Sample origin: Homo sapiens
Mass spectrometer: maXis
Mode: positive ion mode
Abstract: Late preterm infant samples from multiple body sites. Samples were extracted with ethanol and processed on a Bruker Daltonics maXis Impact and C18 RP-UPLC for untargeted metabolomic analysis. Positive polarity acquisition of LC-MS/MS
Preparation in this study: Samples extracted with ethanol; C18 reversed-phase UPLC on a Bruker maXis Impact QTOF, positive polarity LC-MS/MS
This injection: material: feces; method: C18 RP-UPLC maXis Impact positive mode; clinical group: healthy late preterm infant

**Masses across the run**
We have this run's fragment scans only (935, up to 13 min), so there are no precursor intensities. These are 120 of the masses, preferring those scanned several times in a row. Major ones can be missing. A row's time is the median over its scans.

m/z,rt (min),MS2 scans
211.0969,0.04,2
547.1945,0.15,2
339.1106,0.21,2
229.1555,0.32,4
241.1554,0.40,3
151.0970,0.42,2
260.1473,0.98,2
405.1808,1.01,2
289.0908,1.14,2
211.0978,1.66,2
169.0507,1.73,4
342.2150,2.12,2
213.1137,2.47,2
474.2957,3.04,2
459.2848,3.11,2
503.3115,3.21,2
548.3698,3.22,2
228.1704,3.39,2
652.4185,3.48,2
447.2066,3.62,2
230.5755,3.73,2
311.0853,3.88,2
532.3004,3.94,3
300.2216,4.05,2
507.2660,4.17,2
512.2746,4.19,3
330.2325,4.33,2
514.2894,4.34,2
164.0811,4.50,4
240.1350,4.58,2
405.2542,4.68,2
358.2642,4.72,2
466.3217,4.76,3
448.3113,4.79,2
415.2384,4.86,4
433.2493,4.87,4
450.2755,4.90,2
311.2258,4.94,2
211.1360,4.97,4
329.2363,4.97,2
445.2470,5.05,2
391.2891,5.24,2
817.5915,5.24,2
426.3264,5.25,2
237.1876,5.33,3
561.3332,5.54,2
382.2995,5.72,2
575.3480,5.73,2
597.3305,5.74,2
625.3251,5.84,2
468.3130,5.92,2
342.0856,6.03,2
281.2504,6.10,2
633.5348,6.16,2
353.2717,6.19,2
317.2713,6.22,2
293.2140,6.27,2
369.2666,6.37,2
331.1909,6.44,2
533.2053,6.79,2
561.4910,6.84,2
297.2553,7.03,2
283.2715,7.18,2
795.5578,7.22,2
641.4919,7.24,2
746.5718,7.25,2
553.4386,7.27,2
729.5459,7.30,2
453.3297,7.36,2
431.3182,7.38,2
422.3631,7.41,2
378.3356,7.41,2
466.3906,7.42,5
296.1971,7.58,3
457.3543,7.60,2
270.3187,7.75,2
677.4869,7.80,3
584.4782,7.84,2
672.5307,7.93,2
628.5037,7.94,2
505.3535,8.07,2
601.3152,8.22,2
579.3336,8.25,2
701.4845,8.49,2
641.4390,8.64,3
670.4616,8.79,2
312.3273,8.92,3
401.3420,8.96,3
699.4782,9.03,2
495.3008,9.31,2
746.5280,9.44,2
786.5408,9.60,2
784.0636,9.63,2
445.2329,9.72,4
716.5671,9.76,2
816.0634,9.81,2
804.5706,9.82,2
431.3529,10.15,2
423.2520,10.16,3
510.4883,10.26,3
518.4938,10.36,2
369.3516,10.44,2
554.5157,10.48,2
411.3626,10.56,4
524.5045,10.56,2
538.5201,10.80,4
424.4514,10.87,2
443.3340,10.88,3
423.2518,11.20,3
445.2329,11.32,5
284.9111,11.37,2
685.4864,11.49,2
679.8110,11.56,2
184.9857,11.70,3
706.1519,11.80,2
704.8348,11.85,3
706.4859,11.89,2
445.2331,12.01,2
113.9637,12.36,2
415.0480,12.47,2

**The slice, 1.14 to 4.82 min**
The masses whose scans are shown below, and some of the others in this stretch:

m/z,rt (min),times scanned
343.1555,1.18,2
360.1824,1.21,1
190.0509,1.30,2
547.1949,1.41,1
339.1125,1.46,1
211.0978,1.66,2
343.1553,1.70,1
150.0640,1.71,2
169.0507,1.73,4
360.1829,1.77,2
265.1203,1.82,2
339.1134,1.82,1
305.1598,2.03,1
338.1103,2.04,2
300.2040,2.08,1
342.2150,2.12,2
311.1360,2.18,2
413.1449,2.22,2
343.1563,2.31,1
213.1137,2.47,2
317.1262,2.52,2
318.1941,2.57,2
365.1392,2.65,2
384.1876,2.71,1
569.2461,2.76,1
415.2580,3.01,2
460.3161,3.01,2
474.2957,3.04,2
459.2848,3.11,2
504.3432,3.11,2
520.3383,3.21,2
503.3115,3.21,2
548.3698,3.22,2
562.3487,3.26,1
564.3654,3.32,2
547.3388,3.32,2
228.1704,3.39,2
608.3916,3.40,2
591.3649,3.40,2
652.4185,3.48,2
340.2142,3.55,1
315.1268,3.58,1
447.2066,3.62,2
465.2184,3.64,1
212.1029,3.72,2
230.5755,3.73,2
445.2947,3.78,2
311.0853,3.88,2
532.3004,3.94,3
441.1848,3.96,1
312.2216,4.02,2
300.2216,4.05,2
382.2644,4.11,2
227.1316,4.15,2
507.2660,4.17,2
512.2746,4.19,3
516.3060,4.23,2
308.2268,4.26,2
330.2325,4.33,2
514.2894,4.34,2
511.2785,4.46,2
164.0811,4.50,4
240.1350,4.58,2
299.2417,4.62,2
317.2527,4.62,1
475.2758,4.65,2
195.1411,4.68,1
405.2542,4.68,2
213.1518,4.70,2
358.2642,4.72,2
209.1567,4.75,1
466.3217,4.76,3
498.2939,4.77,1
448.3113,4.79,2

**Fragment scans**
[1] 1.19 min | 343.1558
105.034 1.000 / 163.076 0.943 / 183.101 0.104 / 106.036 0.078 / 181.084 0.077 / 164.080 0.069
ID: Tentatively Di(propylene glycol) dibenzoate, CC(COCC(C)OC(=O)c1ccccc1)OC(=O)c1ccccc1 (C20H22O5, [M+H]+). (p = 0.60). Class: Benzene and substituted derivatives.
Possible structures for C20H22O5 [M+H]+ (probability): Di(propylene glycol) dibenzoate, CC(COCC(C)OC(=O)c1ccccc1)OC(=O)c1ccccc1 0.60 | 2-(2-benzoyloxypropoxy)propyl benzoate, CC(COC(=O)c1ccccc1)OCC(C)OC(=O)c1ccccc1 0.11 | 3-(3-benzoyloxypropoxy)propyl benzoate, O=C(OCCCOCCCOC(=O)c1ccccc1)c1ccccc1 0.10 | 2-(1-benzoyloxypropan-2-yloxy)propyl benzoate, CC(COC(=O)c1ccccc1)OC(C)COC(=O)c1ccccc1 0.09 | not listed 0.10
Assigned peaks: 105.034 = C7H5O+ | 163.076 = C10H11O2+ (C10H12O3 lost) | 183.101 = C10H15O3+ (C10H8O2 lost)

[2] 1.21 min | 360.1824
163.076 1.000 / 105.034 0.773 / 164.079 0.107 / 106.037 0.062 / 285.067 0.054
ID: Tentatively Di(propylene glycol) dibenzoate, CC(COCC(C)OC(=O)c1ccccc1)OC(=O)c1ccccc1 (C20H22O5, [M+NH4]+). (p = 0.62). Class: Benzene and substituted derivatives.
Possible structures for C20H22O5 [M+NH4]+ (probability): Di(propylene glycol) dibenzoate, CC(COCC(C)OC(=O)c1ccccc1)OC(=O)c1ccccc1 0.62 | 2-(2-benzoyloxypropoxy)propyl benzoate, CC(COC(=O)c1ccccc1)OCC(C)OC(=O)c1ccccc1 0.14 | 2-(1-benzoyloxypropan-2-yloxy)propyl benzoate, CC(COC(=O)c1ccccc1)OC(C)COC(=O)c1ccccc1 0.06 | 3-(3-benzoyloxypropoxy)propyl benzoate, O=C(OCCCOCCCOC(=O)c1ccccc1)c1ccccc1 0.04 | not listed 0.14
Assigned peaks: 105.034 = C7H5O+ | 163.076 = C10H11O2+ (C10H15NO3 lost)

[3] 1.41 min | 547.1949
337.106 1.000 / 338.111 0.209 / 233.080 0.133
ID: Tentative formulas, best first: C26H31N2O11+, score 0.11. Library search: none.

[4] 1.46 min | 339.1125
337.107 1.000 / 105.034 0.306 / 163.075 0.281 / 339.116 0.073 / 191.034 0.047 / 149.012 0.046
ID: Tentatively Diethylene glycol dibenzoate, O=C(OCCOCCOC(=O)c1ccccc1)c1ccccc1 (C18H18O5, [M+Na]+). What was isolated is the M+2 isotope of that ion. (p = 0.70)

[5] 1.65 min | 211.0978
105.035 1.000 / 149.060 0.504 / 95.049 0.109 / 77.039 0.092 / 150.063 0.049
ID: [M+H]+ of C11H14O4, probably 2-(2-Hydroxyethoxy)ethyl benzoate, O=C(OCCOCCO)c1ccccc1. (p = 0.75). Class: Benzene and substituted derivatives.
Possible structures for C11H14O4 [M+H]+ (probability): 2-(2-Hydroxyethoxy)ethyl benzoate, O=C(OCCOCCO)c1ccccc1 0.75 | not listed 0.25
Assigned peaks: 77.039 = C6H5+ phenyl | 95.049 = C6H7O+ (C5H8O3 lost) | 105.035 = C7H5O+ benzoyl | 149.060 = C9H9O2+ (C2H6O2 lost)

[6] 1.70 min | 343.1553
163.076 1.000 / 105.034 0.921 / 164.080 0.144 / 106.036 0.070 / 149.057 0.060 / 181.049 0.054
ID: Tentatively Di(propylene glycol) dibenzoate, CC(COCC(C)OC(=O)c1ccccc1)OC(=O)c1ccccc1 (C20H22O5, [M+H]+). (p = 0.60). Class: Benzene and substituted derivatives.
Possible structures for C20H22O5 [M+H]+ (probability): Di(propylene glycol) dibenzoate, CC(COCC(C)OC(=O)c1ccccc1)OC(=O)c1ccccc1 0.60 | 2-(2-benzoyloxypropoxy)propyl benzoate, CC(COC(=O)c1ccccc1)OCC(C)OC(=O)c1ccccc1 0.11 | 3-(3-benzoyloxypropoxy)propyl benzoate, O=C(OCCCOCCCOC(=O)c1ccccc1)c1ccccc1 0.10 | 2-(1-benzoyloxypropan-2-yloxy)propyl benzoate, CC(COC(=O)c1ccccc1)OC(C)COC(=O)c1ccccc1 0.09 | not listed 0.10
Assigned peaks: 105.034 = C7H5O+ | 163.076 = C10H11O2+ (C10H12O3 lost) | 181.049 = C9H9O4+ (C11H14O lost)

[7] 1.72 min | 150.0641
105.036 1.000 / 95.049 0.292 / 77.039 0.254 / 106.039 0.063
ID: The ion is C9H9O2+. What was isolated is the M+1 isotope of that ion. (p = 0.97)

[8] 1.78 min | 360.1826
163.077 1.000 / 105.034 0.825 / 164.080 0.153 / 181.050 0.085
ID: Tentatively Di(propylene glycol) dibenzoate, CC(COCC(C)OC(=O)c1ccccc1)OC(=O)c1ccccc1 (C20H22O5, [M+NH4]+). (p = 0.62). Class: Benzene and substituted derivatives.
Possible structures for C20H22O5 [M+NH4]+ (probability): Di(propylene glycol) dibenzoate, CC(COCC(C)OC(=O)c1ccccc1)OC(=O)c1ccccc1 0.62 | 2-(2-benzoyloxypropoxy)propyl benzoate, CC(COC(=O)c1ccccc1)OCC(C)OC(=O)c1ccccc1 0.14 | 2-(1-benzoyloxypropan-2-yloxy)propyl benzoate, CC(COC(=O)c1ccccc1)OC(C)COC(=O)c1ccccc1 0.06 | 3-(3-benzoyloxypropoxy)propyl benzoate, O=C(OCCCOCCCOC(=O)c1ccccc1)c1ccccc1 0.04 | not listed 0.14
Assigned peaks: 105.034 = C7H5O+ | 163.077 = C10H11O2+ (C10H15NO3 lost) | 181.050 = C9H9O4+ (C11H17NO lost)

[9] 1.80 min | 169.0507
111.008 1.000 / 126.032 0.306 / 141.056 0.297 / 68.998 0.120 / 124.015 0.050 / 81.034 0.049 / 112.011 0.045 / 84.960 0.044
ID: Tentatively 2,6-Dimethoxyquinone, COC1=CC(=O)C=C(OC)C1=O (C8H8O4, [M+H]+). (p = 0.60). Class: Organooxygen compounds.
Possible structures for C8H8O4 [M+H]+ (probability): 2,6-Dimethoxyquinone, COC1=CC(=O)C=C(OC)C1=O 0.60 | 2,5-Dimethoxy-1,4-benzoquinone, COC1=CC(=O)C(OC)=CC1=O 0.14 | 4,5-dimethoxycyclohexa-3,5-diene-1,2-dione, COC1=CC(=O)C(=O)C=C1OC 0.05 | 3,5-dimethoxycyclohexa-3,5-diene-1,2-dione, COC1=CC(=O)C(=O)C(OC)=C1 0.04 | not listed 0.17
Assigned peaks: 68.998 = C3HO2+ (C5H8O2 lost) | 81.034 = C5H5O+ (C3H4O3 lost) | 111.008 = C5H3O3+ (C3H6O lost) | 141.056 = C7H9O3+ (CO lost)

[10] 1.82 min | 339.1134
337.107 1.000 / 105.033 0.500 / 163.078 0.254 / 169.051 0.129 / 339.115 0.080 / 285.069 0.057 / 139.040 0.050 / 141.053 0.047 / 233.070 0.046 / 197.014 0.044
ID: Tentatively Diethylene glycol dibenzoate, O=C(OCCOCCOC(=O)c1ccccc1)c1ccccc1 (C18H18O5, [M+Na]+). What was isolated is the M+2 isotope of that ion. (p = 0.66)

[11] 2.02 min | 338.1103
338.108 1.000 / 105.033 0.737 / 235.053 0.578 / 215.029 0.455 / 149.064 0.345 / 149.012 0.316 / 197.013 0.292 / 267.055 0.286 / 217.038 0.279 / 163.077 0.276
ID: Tentative composition C18H18NaO5+. What was isolated is the M+1 isotope of that ion.

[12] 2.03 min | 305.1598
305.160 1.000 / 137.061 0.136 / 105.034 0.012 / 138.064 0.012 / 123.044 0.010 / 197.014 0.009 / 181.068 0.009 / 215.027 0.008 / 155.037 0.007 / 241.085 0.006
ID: [M+Na]+ of C12H26O7, probably Hexaethylene glycol, OCCOCCOCCOCCOCCOCCO. Another ion of the same compound would help confirm this. (p = 0.80).
Assigned peaks: 105.034 = C7H5O+ | 123.044 = C7H7O2+ | 137.061 = C8H9O2+ | 305.160 = C12H26NaO7+ (precursor)

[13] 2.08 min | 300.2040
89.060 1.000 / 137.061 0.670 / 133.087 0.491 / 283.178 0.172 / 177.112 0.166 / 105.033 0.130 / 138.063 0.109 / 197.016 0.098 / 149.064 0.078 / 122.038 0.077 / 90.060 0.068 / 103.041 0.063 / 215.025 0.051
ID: Comes out with scan 12, and together they fit one molecule, C12H26O7, as [M+Na]+ there and [M+NH4]+ here. [M+NH4]+ of C12H26O7, probably Hexaethylene glycol, OCCOCCOCCOCCOCCOCCO. (p = 0.82).
Possible structures for C12H26O7 [M+NH4]+ (probability): Hexaethylene glycol, OCCOCCOCCOCCOCCOCCO 0.82 | not listed 0.18
Assigned peaks: 89.060 = C4H9O2+ | 103.041 = C4H7O3+ | 105.033 = C7H5O+ | 133.087 = C6H13O3+ | 137.061 = C8H9O2+ | 283.178 = C12H27O7+ (NH3 lost)

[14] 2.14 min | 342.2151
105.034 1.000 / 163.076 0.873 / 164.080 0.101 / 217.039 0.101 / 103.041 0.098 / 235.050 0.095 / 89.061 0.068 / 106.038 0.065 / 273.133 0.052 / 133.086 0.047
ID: Small ions: 89.061 C4H9O2+. Formula: undetermined. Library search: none.

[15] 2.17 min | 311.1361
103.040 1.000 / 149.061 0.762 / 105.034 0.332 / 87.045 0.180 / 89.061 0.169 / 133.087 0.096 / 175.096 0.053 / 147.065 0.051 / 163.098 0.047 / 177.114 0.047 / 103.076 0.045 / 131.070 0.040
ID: Tentative formulas, best first: C12H23O9+, score 0.61. The first would be C12H22O9 as [M+H]+. If C12H23O9+: fragment formulas: 177.114 C8H17O4+, 175.096 C8H15O4+, 163.098 C7H15O4+, 149.061 C9H9O2+, 147.065 C6H11O4+, 133.087 C6H13O3+, 131.070 C6H11O3+, 105.034 C7H5O+, 103.076 C5H11O2+, 103.040 C4H7O3+, 89.061 C4H9O2+, 87.045 C4H7O2+. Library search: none.

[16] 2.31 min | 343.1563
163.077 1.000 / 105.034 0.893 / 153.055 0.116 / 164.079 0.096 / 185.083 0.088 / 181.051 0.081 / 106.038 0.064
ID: Tentatively Di(propylene glycol) dibenzoate, CC(COCC(C)OC(=O)c1ccccc1)OC(=O)c1ccccc1 (C20H22O5, [M+H]+). (p = 0.60). Class: Benzene and substituted derivatives.
Possible structures for C20H22O5 [M+H]+ (probability): Di(propylene glycol) dibenzoate, CC(COCC(C)OC(=O)c1ccccc1)OC(=O)c1ccccc1 0.60 | 2-(2-benzoyloxypropoxy)propyl benzoate, CC(COC(=O)c1ccccc1)OCC(C)OC(=O)c1ccccc1 0.11 | 3-(3-benzoyloxypropoxy)propyl benzoate, O=C(OCCCOCCCOC(=O)c1ccccc1)c1ccccc1 0.10 | 2-(1-benzoyloxypropan-2-yloxy)propyl benzoate, CC(COC(=O)c1ccccc1)OC(C)COC(=O)c1ccccc1 0.09 | not listed 0.10
Assigned peaks: 105.034 = C7H5O+ | 153.055 = C8H9O3+ (C12H14O2 lost) | 163.077 = C10H11O2+ (C10H12O3 lost) | 181.051 = C9H9O4+ (C11H14O lost) | 185.083 = C9H13O4+ (C11H10O lost)

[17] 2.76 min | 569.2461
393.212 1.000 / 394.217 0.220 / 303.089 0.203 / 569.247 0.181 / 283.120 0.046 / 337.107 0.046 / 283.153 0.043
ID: C22H42NaO15+; most likely C22H42O15 as [M+Na]+. No structure assigned. (p = 0.80).
Possible structures for C22H42O15 [M+Na]+ (probability): O=C(O)C1OC(OCCOCCOCCOCCOCCOCCOCCOCCO)C(O)C(O)C1O (in silico) 0.15 | not listed 0.85
Assigned peaks: 303.089 = C16H15O6+ | 569.247 = C22H42NaO15+ (precursor)

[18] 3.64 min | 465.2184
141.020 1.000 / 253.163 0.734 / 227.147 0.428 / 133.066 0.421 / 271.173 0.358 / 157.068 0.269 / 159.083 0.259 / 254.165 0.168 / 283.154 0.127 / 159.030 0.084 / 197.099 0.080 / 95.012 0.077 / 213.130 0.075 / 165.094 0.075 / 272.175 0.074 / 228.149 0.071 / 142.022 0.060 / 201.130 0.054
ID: [M+H]+ of C24H32O9; probably 16-Glucuronide-estriol, CC12CCC3c4ccc(O)cc4CCC3C1CC(OC1OC(C(=O)O)C(O)C(O)C1O)C2O or a near isomer. (p = 0.89). Class: Steroids and steroid derivatives.
Possible structures for C24H32O9 [M+H]+ (probability): 16-Glucuronide-estriol, CC12CCC3c4ccc(O)cc4CCC3C1CC(OC1OC(C(=O)O)C(O)C(O)C1O)C2O 0.24 | 16alpha,17alpha-estriol 17-O-(beta-glucuronate), CC12CCC3c4ccc(O)cc4CCC3C1CC(O)C2OC1OC(C(=O)O)C(O)C(O)C1O 0.23 | estriol 3-glucuronide, CC12CCC3c4ccc(OC5OC(C(=O)O)C(O)C(O)C5O)cc4CCC3C1CC(O)C2O 0.11 | CC12CCC3c4ccc(O)cc4CCC3C1CCC2(O)OC1OC(C(=O)O)C(O)C(O)C1O 0.06 | not listed 0.36
Assigned peaks: 95.012 = C5H3O2+ | 133.066 = C9H9O+ | 141.020 = C6H5O4+ | 159.030 = C6H7O5+ | 159.083 = C11H11O+ | 165.094 = C10H13O2+ | 197.099 = C14H13O+ | 201.130 = C14H17O+ | 213.130 = C15H17O+ | 227.147 = C16H19O+ | 253.163 = C18H21O+ | 271.173 = C18H23O2+ (C6H10O7 lost) | 283.154 = C15H23O5+ (C9H10O4 lost)

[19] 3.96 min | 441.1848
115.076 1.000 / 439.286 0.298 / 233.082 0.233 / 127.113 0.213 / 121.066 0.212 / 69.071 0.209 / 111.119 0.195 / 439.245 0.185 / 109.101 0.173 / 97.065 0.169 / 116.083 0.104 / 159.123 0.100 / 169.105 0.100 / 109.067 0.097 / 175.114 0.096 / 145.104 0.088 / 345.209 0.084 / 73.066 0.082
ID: Small ions: 111.119 C8H15+, 109.067 C7H9O+, 69.071 C5H9+. Formula: undetermined. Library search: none.

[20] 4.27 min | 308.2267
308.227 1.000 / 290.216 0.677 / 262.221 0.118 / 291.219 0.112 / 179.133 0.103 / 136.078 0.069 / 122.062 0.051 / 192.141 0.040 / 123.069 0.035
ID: C18H30NO3+; most likely C18H29NO3 as [M+H]+. No structure assigned. (p = 1.00). Class: Pyridines and derivatives.
Assigned peaks: 122.062 = C7H8NO+ (C11H22O2 lost) | 136.078 = C8H10NO+ (C10H20O2 lost) | 262.221 = C17H28NO+ (CH2O2 lost) | 290.216 = C18H28NO2+ (H2O lost) | 308.227 = C18H30NO3+ (precursor)

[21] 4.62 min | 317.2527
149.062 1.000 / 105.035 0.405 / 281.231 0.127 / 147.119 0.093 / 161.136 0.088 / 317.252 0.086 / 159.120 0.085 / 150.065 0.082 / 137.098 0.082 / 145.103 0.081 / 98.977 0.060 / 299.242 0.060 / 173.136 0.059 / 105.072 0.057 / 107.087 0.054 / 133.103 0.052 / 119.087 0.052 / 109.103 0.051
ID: The ion is C21H33O2+. (p = 0.97).
Assigned peaks: 105.035 = C7H5O+ | 105.072 = C8H9+ | 107.087 = C8H11+ | 109.103 = C8H13+ | 119.087 = C9H11+ (C12H22O2 lost) | 133.103 = C10H13+ (C11H20O2 lost) | 137.098 = C9H13O+ (C12H20O lost) | 145.103 = C11H13+ (C10H20O2 lost) | 149.062 = C9H9O2+ (C12H24 lost) | 281.231 = C21H29+ (2 H2O lost) | 299.242 = C21H31O+ (H2O lost) | 317.252 = C21H33O2+ (precursor)

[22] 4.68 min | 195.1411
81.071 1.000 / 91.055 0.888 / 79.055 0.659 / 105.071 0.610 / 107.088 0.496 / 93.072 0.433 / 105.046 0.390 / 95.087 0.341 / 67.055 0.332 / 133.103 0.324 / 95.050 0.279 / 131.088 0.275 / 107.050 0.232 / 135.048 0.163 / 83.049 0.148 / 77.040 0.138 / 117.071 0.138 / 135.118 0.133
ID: The ion is C12H19O2+. This scan alone may not settle the call. (p = 0.95).
Assigned peaks: 67.055 = C5H7+ (C7H12O2 lost) | 77.040 = C6H5+ (C6H14O2 lost) | 79.055 = C6H7+ (C6H12O2 lost) | 81.071 = C6H9+ (C6H10O2 lost) | 83.049 = C5H7O+ (C7H12O lost) | 91.055 = C7H7+ (C5H12O2 lost) | 93.072 = C7H9+ (C5H10O2 lost) | 95.050 = C6H7O+ (C6H12O lost) | 95.087 = C7H11+ (C5H8O2 lost) | 105.071 = C8H9+ (C4H10O2 lost) | 107.050 = C7H7O+ (C5H12O lost) | 117.071 = C9H9+ | 131.088 = C10H11+ | 133.103 = C10H13+ (C2H6O2 lost) | 135.118 = C10H15+ (C2H4O2 lost)

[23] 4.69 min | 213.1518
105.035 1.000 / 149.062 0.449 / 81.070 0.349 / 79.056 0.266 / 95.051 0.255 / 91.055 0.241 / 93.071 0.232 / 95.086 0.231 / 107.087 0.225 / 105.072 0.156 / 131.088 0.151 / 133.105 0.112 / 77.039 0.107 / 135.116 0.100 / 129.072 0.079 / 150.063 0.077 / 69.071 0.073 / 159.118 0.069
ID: The ion is C12H21O3+. (p = 0.99).
Assigned peaks: 69.071 = C5H9+ (C7H12O3 lost) | 77.039 = C6H5+ | 79.056 = C6H7+ (C6H14O3 lost) | 81.070 = C6H9+ (C6H12O3 lost) | 91.055 = C7H7+ | 93.071 = C7H9+ (C5H12O3 lost) | 95.051 = C6H7O+ (C6H14O2 lost) | 95.086 = C7H11+ (C5H10O3 lost) | 105.035 = C7H5O+ | 105.072 = C8H9+ | 107.087 = C8H11+ (C4H10O3 lost) | 129.072 = C10H9+ | 131.088 = C10H11+ | 135.116 = C10H15+ (C2H6O3 lost) | 159.118 = C12H15+ (3 H2O lost)

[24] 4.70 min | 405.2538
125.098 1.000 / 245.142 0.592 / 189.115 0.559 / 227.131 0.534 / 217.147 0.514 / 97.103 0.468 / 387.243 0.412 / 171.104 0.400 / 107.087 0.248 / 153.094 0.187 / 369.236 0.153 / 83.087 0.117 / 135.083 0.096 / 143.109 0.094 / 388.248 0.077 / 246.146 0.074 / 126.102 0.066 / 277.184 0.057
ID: Tentative composition C20H37O8+.
Assigned peaks: 83.087 = C6H11+ | 97.103 = C7H13+ | 107.087 = C8H11+ | 125.098 = C8H13O+ | 135.083 = C9H11O+ | 143.109 = C8H15O2+ | 171.104 = C9H15O3+ | 217.147 = C11H21O4+ (C9H16O4 lost) | 227.131 = C12H19O4+ (C8H18O4 lost) | 245.142 = C12H21O5+ (C8H16O3 lost) | 277.184 = C17H25O3+ | 387.243 = C20H35O7+ (H2O lost)

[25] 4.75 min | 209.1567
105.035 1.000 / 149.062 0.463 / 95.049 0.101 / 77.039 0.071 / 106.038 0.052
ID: The ion is C13H21O2+. (p = 0.99).
Assigned peaks: 77.039 = C6H5+ (C7H16O2 lost) | 95.049 = C6H7O+ (C7H14O lost) | 105.035 = C7H5O+

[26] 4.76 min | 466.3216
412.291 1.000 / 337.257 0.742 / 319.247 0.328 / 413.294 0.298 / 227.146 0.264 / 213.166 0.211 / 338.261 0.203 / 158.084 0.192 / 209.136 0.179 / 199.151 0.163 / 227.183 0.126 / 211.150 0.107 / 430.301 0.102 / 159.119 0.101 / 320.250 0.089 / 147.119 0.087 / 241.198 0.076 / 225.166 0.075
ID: Tentatively glycocholic acid, CC(CCC(=O)NCC(=O)O)C1CCC2C3C(O)CC4CC(O)CCC4(C)C3CC(O)C12C (C26H43NO6, [M+H]+). (p = 0.70). Class: Steroids and steroid derivatives.
Possible structures for C26H43NO6 [M+H]+ (probability): glycocholic acid, CC(CCC(=O)NCC(=O)O)C1CCC2C3C(O)CC4CC(O)CCC4(C)C3CC(O)C12C 0.70 | CC(CCC(=O)NCC(=O)O)C1CCC2C3(O)CCC4CC(O)CCC4(C)C3CC(O)C12C 0.06 | not listed 0.24
Assigned peaks: 147.119 = C11H15+ | 158.084 = C7H12NO3+ | 159.119 = C12H15+ | 199.151 = C15H19+ | 209.136 = C16H17+ | 211.150 = C16H19+ | 213.166 = C16H21+ | 225.166 = C17H21+ | 227.146 = C16H19O+ | 227.183 = C17H23+ | 241.198 = C18H25+ | 412.291 = C26H38NO3+ (3 H2O lost) | 430.301 = C26H40NO4+ (2 H2O lost)

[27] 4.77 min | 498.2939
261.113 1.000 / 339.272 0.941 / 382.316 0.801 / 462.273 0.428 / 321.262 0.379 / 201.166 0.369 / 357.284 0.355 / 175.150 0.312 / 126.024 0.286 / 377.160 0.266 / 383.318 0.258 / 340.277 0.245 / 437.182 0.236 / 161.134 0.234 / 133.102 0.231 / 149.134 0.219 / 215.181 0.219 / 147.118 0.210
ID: The ion is C26H44NO6S+. (p = 0.92). Class: Steroids and steroid derivatives. This scan alone may not settle the call.
Assigned peaks: 126.024 = C2H8NO3S+ | 133.102 = C10H13+ | 147.118 = C11H15+ | 149.134 = C11H17+ | 161.134 = C12H17+ | 175.150 = C13H19+ | 261.113 = C15H17O4+ | 382.316 = C23H44NOS+ (C3O5 lost) | 462.273 = C26H40NO4S+ (2 H2O lost)

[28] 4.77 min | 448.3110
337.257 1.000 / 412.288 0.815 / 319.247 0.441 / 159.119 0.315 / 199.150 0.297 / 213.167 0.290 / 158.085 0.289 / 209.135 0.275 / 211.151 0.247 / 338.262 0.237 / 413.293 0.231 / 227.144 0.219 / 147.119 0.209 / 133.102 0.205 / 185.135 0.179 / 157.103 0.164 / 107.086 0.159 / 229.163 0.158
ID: Tentatively glycocholic acid, CC(CCC(=O)NCC(=O)O)C1CCC2C3C(O)CC4CC(O)CCC4(C)C3CC(O)C12C (C26H43NO6, [M+H-H2O]+). (p = 0.54). Class: Steroids and steroid derivatives.
Possible structures for C26H43NO6 [M+H-H2O]+ (probability): glycocholic acid, CC(CCC(=O)NCC(=O)O)C1CCC2C3C(O)CC4CC(O)CCC4(C)C3CC(O)C12C 0.54 | CC(CCC(=O)NCC(=O)O)C1CCC2C3(O)CCC4CC(O)CCC4(C)C3CC(O)C12C 0.03 | not listed 0.43
Assigned peaks: 107.086 = C8H11+ | 133.102 = C10H13+ | 147.119 = C11H15+ | 157.103 = C12H13+ | 159.119 = C12H15+ | 185.135 = C14H17+ | 199.150 = C15H19+ | 209.135 = C16H17+ | 211.151 = C16H19+ | 227.144 = C16H19O+ | 337.257 = C24H33O+ | 412.288 = C26H38NO3+ (2 H2O lost)

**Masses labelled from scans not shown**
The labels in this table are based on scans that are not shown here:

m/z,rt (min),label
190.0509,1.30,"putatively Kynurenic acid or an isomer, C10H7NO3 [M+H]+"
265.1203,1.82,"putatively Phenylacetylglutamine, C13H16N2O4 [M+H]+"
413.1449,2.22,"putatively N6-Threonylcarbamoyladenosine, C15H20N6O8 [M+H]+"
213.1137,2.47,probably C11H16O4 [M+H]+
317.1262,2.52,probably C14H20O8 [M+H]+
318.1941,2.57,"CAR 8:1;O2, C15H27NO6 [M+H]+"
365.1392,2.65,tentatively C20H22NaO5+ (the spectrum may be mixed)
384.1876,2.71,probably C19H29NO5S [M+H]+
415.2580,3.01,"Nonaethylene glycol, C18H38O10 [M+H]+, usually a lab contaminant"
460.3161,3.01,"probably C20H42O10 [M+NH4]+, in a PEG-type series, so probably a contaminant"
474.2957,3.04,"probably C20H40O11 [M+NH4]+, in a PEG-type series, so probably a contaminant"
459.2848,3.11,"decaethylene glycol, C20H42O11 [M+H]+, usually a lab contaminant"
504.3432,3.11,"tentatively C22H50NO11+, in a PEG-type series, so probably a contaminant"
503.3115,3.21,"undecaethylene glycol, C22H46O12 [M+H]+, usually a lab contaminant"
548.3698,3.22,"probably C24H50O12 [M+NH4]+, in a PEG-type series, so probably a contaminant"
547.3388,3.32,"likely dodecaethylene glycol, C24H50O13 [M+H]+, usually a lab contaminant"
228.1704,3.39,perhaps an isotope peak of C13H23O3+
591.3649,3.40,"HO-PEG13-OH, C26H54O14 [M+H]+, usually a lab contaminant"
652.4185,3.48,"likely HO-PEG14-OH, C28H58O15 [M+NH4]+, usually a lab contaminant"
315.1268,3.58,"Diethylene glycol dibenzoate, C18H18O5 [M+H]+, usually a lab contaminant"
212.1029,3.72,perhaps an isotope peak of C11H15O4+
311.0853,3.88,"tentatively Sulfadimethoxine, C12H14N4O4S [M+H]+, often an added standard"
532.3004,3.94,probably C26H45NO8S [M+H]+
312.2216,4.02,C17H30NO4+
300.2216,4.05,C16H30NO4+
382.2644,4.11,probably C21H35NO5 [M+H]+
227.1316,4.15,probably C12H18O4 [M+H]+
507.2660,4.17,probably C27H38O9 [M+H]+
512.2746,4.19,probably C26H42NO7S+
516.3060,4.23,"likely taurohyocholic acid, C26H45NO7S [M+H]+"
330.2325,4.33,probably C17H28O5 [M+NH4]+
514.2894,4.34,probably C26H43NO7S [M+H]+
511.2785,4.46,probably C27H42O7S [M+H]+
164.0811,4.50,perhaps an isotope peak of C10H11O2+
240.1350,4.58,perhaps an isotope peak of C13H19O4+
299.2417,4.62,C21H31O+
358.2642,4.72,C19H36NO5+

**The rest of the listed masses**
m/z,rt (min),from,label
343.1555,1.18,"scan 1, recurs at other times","tentatively Di(propylene glycol) dibenzoate, C20H22O5 [M+H]+, usually a lab contaminant (perhaps background, or a peak's tail)"
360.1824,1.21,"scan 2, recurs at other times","tentatively Di(propylene glycol) dibenzoate, C20H22O5 [M+NH4]+, usually a lab contaminant (perhaps background, or a peak's tail)"
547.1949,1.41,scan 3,unknown
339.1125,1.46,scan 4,perhaps an isotope peak of C18H18NaO5+
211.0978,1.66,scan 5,"likely 2-(2-Hydroxyethoxy)ethyl benzoate, C11H14O4 [M+H]+, usually a lab contaminant"
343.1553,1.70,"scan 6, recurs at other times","tentatively Di(propylene glycol) dibenzoate, C20H22O5 [M+H]+, usually a lab contaminant (perhaps background, or a peak's tail)"
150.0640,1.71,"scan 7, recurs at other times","perhaps an isotope peak of C9H9O2+ (perhaps background, or a peak's tail)"
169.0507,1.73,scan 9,"tentatively 2,6-Dimethoxyquinone, C8H8O4 [M+H]+"
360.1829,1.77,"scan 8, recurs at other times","tentatively Di(propylene glycol) dibenzoate, C20H22O5 [M+NH4]+, usually a lab contaminant (perhaps background, or a peak's tail)"
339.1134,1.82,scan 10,perhaps an isotope peak of C18H18NaO5+
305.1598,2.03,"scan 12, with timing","probably [M+Na]+ of the molecule that gives 300.2040 (likely Hexaethylene glycol), usually a lab contaminant"
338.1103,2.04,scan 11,perhaps an isotope peak of C18H18NaO5+
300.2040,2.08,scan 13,"likely Hexaethylene glycol, C12H26O7 [M+NH4]+, usually a lab contaminant"
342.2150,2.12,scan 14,unknown
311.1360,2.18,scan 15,unknown
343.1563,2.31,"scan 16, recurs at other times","tentatively Di(propylene glycol) dibenzoate, C20H22O5 [M+H]+, usually a lab contaminant (perhaps background, or a peak's tail)"
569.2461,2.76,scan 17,probably C22H42O15 [M+Na]+
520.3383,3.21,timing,"probably [M+NH4]+ of the molecule that gives 503.3115 (undecaethylene glycol), usually a lab contaminant"
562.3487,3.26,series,"likely an ethoxylated polymer, one of a series 44.026 Da apart in neutral mass"
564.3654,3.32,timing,"probably [M+NH4]+ of the molecule that gives 547.3388 (likely dodecaethylene glycol), usually a lab contaminant"
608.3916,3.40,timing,"probably [M+NH4]+ of the molecule that gives 591.3649 (HO-PEG13-OH), usually a lab contaminant"
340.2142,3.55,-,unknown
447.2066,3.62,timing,probably [M+H-H2O]+ of the molecule that gives 465.2184 (likely 16-Glucuronide-estriol or an isomer)
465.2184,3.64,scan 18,"likely 16-Glucuronide-estriol or an isomer, C24H32O9 [M+H]+"
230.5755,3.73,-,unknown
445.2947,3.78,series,"likely an ethoxylated polymer, one of a series 44.026 Da apart in neutral mass"
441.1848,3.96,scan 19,unknown
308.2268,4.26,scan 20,probably C18H29NO3 [M+H]+
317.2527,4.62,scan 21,C21H33O2+
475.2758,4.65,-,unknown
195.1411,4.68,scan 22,probably C12H19O2+
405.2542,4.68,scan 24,tentatively C20H37O8+
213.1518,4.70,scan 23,C12H21O3+
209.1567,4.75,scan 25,C13H21O2+
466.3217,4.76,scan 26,"tentatively glycocholic acid, C26H43NO6 [M+H]+"
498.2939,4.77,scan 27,probably C26H44NO6S+
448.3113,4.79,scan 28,"tentatively glycocholic acid, C26H43NO6 [M+H-H2O]+"

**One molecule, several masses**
- At 2.08 min, 2 masses probably come from one molecule, likely Hexaethylene glycol (C12H26O7), usually a lab contaminant: 300.2040 [M+NH4]+ and 305.1598 [M+Na]+.
- At 3.21 min, 2 masses probably come from one molecule, undecaethylene glycol (C22H46O12), usually a lab contaminant: 503.3115 [M+H]+ and 520.3383 [M+NH4]+.
- At 3.32 min, 2 masses probably come from one molecule, likely dodecaethylene glycol (C24H50O13), usually a lab contaminant: 547.3388 [M+H]+ and 564.3654 [M+NH4]+.
- At 3.40 min, 2 masses probably come from one molecule, HO-PEG13-OH (C26H54O14), usually a lab contaminant: 591.3649 [M+H]+ and 608.3916 [M+NH4]+.
- At 3.64 min, 2 masses probably come from one molecule, likely 16-Glucuronide-estriol or an isomer (C24H32O9): 465.2184 [M+H]+ and 447.2066 [M+H-H2O]+.